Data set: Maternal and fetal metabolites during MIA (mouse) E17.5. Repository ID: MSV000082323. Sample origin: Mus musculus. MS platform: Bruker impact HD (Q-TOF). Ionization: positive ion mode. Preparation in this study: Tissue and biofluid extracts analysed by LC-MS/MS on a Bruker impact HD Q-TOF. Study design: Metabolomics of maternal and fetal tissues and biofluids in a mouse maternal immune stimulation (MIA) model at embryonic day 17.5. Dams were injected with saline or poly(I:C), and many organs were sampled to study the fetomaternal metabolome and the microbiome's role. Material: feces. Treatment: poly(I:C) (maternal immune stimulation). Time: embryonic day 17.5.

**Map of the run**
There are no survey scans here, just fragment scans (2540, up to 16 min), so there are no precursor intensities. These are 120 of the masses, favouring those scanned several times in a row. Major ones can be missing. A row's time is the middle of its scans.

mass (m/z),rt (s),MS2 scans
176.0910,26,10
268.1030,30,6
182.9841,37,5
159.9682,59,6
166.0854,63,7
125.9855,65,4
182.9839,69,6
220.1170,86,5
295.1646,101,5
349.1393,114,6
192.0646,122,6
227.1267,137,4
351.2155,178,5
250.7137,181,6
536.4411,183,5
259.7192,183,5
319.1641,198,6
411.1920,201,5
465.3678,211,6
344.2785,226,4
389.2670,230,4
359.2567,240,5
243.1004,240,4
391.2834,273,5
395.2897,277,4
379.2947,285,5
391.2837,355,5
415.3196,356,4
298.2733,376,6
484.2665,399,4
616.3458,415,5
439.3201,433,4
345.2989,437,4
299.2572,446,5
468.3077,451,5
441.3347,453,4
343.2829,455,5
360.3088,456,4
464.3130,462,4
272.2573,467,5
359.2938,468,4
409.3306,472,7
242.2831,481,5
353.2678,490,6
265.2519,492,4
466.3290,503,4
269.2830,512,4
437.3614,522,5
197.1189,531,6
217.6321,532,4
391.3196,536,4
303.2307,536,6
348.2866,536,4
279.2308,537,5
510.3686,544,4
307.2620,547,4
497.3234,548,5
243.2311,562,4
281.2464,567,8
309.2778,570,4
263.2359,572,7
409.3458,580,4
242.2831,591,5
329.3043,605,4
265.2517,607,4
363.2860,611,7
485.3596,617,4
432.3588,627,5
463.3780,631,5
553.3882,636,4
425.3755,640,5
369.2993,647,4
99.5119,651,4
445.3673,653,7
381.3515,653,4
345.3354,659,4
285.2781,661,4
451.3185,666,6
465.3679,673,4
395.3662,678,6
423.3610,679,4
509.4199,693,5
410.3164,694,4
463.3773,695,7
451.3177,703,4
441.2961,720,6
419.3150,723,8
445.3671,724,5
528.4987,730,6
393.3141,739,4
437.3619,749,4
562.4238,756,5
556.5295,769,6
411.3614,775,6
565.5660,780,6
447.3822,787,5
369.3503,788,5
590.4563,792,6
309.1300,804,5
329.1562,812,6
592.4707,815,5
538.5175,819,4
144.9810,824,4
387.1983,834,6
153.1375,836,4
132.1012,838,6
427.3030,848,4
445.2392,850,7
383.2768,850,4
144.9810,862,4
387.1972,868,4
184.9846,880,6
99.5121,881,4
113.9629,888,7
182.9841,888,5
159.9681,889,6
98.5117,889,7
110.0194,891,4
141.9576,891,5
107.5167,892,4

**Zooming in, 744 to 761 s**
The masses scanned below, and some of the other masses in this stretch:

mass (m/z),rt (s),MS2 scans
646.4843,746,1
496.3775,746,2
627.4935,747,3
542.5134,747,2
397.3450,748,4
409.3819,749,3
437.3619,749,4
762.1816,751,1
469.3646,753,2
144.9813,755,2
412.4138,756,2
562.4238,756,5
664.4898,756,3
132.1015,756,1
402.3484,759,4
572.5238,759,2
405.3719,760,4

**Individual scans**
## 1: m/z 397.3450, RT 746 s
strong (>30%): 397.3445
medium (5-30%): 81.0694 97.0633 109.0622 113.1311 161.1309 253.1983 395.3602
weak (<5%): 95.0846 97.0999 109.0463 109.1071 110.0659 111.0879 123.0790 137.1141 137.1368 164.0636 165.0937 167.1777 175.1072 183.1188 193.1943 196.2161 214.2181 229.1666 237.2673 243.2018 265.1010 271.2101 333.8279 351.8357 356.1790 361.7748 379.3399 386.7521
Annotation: Ion formula probably C28H45O+.

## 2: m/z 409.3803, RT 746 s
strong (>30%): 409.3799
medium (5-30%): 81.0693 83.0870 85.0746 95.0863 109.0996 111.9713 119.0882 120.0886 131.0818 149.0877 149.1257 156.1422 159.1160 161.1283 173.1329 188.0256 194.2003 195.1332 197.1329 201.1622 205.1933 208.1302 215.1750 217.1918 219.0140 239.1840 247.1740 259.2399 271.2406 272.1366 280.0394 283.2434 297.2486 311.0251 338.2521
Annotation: Ion formula probably C30H49+. A better scan would help confirm this.

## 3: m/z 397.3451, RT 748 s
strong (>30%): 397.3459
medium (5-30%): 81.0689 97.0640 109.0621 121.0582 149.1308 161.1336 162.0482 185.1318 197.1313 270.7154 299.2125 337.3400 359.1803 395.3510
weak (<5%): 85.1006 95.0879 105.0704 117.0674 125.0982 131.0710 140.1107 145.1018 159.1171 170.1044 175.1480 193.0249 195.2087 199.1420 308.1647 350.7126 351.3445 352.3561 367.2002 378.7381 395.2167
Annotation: Ion formula probably C28H45O+. A better scan would help confirm this.

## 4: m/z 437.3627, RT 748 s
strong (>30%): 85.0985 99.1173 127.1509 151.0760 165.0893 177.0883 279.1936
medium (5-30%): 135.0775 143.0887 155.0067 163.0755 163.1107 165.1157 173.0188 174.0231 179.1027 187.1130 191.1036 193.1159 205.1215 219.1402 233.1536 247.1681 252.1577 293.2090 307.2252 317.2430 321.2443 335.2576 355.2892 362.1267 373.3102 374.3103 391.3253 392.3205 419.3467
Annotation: Ion formula probably C27H49O4+. Some main peaks are unassigned, so the spectrum may be mixed.

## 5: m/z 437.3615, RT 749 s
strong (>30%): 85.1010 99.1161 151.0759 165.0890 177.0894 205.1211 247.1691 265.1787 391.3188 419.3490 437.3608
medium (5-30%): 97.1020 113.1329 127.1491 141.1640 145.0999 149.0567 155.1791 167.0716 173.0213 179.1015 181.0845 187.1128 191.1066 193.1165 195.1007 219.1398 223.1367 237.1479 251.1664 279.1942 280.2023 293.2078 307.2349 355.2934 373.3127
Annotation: Ion formula probably C27H49O4+. Estimated probability 0.63.
Assigned peaks:
  85.1010 C6H13+
  99.1161 C7H15+
  113.1329 C8H17+
  141.1640 C10H21+
  145.0999 C11H13+
  155.1791 C11H23+
  165.0890 C10H13O2+
  177.0894 C11H13O2+
  181.0845 C10H13O3+
  191.1066 C12H15O2+
  195.1007 C11H15O3+
  205.1211 C13H17O2+
  237.1479 C14H21O3+
  265.1787 C16H25O3+
  279.1942 C17H27O3+
  280.2023 C17H28O3+•
  293.2078 C18H29O3+
  391.3188 C25H43O3+ (C2H6O lost)
  419.3490 C27H47O3+ (H2O lost)
  437.3608 C27H49O4+ (precursor)

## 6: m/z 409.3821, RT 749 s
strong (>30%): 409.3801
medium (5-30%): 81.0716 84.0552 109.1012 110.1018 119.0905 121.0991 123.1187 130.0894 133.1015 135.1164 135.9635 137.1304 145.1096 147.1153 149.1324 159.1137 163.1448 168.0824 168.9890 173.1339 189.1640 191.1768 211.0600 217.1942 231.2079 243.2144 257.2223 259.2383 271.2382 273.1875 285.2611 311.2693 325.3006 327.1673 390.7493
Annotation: Ion formula probably C30H49+. A better scan would help confirm this.

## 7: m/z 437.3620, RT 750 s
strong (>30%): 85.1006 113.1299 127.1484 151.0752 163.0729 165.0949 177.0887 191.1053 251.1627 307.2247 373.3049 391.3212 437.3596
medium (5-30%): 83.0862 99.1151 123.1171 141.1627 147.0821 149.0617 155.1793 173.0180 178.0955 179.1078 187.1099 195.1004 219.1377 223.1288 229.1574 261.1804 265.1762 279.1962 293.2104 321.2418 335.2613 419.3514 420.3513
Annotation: Ion formula probably C27H49O4+.

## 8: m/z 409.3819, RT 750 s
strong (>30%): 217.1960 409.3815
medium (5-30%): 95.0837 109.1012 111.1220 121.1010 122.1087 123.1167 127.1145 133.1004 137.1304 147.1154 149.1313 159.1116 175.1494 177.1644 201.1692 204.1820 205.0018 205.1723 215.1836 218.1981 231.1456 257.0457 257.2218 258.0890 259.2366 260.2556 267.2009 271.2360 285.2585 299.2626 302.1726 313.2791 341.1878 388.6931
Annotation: Ion formula probably C30H49+.

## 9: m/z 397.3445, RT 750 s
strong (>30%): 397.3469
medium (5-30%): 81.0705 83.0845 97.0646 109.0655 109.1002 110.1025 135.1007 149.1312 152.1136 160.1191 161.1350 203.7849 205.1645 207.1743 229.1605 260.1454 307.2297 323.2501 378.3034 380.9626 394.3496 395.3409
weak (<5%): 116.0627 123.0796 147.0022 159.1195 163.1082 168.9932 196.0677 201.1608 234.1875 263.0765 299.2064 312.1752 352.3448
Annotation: Ion formula probably C28H45O+.

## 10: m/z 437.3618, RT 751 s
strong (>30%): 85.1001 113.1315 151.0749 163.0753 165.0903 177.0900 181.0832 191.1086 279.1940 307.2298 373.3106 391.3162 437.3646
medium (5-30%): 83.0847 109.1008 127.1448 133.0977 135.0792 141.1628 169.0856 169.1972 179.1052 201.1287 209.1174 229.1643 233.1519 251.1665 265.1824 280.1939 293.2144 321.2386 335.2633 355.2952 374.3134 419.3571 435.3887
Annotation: Ranked ion formulas (unconfirmed): C27H49O4+, score 0.72. Top candidate: [M+H]+ of C27H48O4. If C27H49O4+: fragment formulas: 391.3162 C25H43O3+, 355.2952 C25H39O+, 321.2386 C20H33O3+, 279.1940 C17H27O3+, 233.1519 C15H21O2+, 209.1174 C12H17O3+, 179.1052 C11H15O2+, 177.0900 C11H13O2+, 169.0856 C9H13O3+, 165.0903 C10H13O2+, 163.0753 C10H11O2+, 151.0749 C9H11O2+, 141.1628 C10H21+, 135.0792 C9H11O+, 113.1315 C8H17+, 109.1008 C8H13+, 85.1001 C6H13+, 83.0847 C6H11+. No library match.

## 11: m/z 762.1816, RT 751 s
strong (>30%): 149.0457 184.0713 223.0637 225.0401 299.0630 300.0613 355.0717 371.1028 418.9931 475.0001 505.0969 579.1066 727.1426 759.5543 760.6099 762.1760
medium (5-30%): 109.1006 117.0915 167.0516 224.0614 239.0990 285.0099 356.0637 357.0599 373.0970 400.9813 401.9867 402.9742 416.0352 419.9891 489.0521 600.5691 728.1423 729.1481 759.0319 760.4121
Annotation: Losses from the precursor: H2O + NH3 to 727.1426. Fragments with one fitting formula: 109.1006 C8H13+. Formula: undetermined. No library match.

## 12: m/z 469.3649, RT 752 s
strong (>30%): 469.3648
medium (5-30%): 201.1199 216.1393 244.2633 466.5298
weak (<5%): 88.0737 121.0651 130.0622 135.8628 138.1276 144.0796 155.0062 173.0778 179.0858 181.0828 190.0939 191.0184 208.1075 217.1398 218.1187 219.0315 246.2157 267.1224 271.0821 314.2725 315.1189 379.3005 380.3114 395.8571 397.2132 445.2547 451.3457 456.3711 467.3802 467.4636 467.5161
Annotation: Fragments with one fitting formula: 144.0796 C10H10N+, 138.1276 C9H16N+, 121.0651 C8H9O+. Formula: undetermined. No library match.

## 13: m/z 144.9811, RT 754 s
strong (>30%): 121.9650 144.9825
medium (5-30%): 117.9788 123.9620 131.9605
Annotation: Reads as inorganic or metal-containing ion. Estimated probability 0.80.

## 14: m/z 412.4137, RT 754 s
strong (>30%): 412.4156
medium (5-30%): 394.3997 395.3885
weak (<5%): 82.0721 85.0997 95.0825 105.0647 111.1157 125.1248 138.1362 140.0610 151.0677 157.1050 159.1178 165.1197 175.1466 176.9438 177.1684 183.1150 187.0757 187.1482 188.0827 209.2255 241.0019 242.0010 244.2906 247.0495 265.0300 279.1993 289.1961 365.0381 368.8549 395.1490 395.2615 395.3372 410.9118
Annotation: Ion formula probably C26H54NO2+.

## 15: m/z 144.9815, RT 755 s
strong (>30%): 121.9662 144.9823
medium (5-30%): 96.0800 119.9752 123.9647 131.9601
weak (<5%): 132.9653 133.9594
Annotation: Reads as inorganic or metal-containing ion. Estimated probability 0.80.

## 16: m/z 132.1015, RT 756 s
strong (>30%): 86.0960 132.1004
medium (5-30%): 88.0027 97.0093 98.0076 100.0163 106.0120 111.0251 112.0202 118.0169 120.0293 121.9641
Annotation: C6H14NO2+; most likely C6H13NO2 as [M+H]+. No structure assigned.

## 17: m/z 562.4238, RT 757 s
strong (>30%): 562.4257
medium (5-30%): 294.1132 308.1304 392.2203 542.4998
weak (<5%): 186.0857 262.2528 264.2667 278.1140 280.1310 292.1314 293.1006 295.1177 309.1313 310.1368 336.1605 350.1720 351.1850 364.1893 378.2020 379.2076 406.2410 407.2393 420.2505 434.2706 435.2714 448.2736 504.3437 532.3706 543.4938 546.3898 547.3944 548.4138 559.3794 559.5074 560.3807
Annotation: Ion formula probably C37H56NO3+.

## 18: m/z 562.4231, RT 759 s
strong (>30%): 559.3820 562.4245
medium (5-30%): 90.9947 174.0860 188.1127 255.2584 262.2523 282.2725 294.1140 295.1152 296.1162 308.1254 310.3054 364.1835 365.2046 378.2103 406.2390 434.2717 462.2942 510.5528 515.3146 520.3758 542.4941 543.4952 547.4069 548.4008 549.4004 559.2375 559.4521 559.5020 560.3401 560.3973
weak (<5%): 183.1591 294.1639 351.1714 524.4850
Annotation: Losses from the precursor: C3H6 to 520.3758. Formula: undetermined. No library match.

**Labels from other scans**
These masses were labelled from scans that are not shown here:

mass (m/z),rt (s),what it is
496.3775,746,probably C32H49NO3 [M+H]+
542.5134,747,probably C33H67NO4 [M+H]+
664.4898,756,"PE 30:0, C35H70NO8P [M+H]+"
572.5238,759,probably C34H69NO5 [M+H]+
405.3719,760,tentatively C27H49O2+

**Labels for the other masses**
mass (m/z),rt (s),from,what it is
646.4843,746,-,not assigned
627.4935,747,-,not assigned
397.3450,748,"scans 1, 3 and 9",tentatively C28H45O+
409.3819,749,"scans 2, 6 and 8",tentatively C30H49+
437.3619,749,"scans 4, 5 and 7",tentatively C27H49O4+ (the spectrum may be mixed)
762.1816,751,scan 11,not assigned
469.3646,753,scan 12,not assigned
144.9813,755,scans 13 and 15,probably an inorganic or metal-containing ion
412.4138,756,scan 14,tentatively C26H54NO2+
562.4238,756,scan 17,tentatively C37H56NO3+
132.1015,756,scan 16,probably C6H13NO2 [M+H]+
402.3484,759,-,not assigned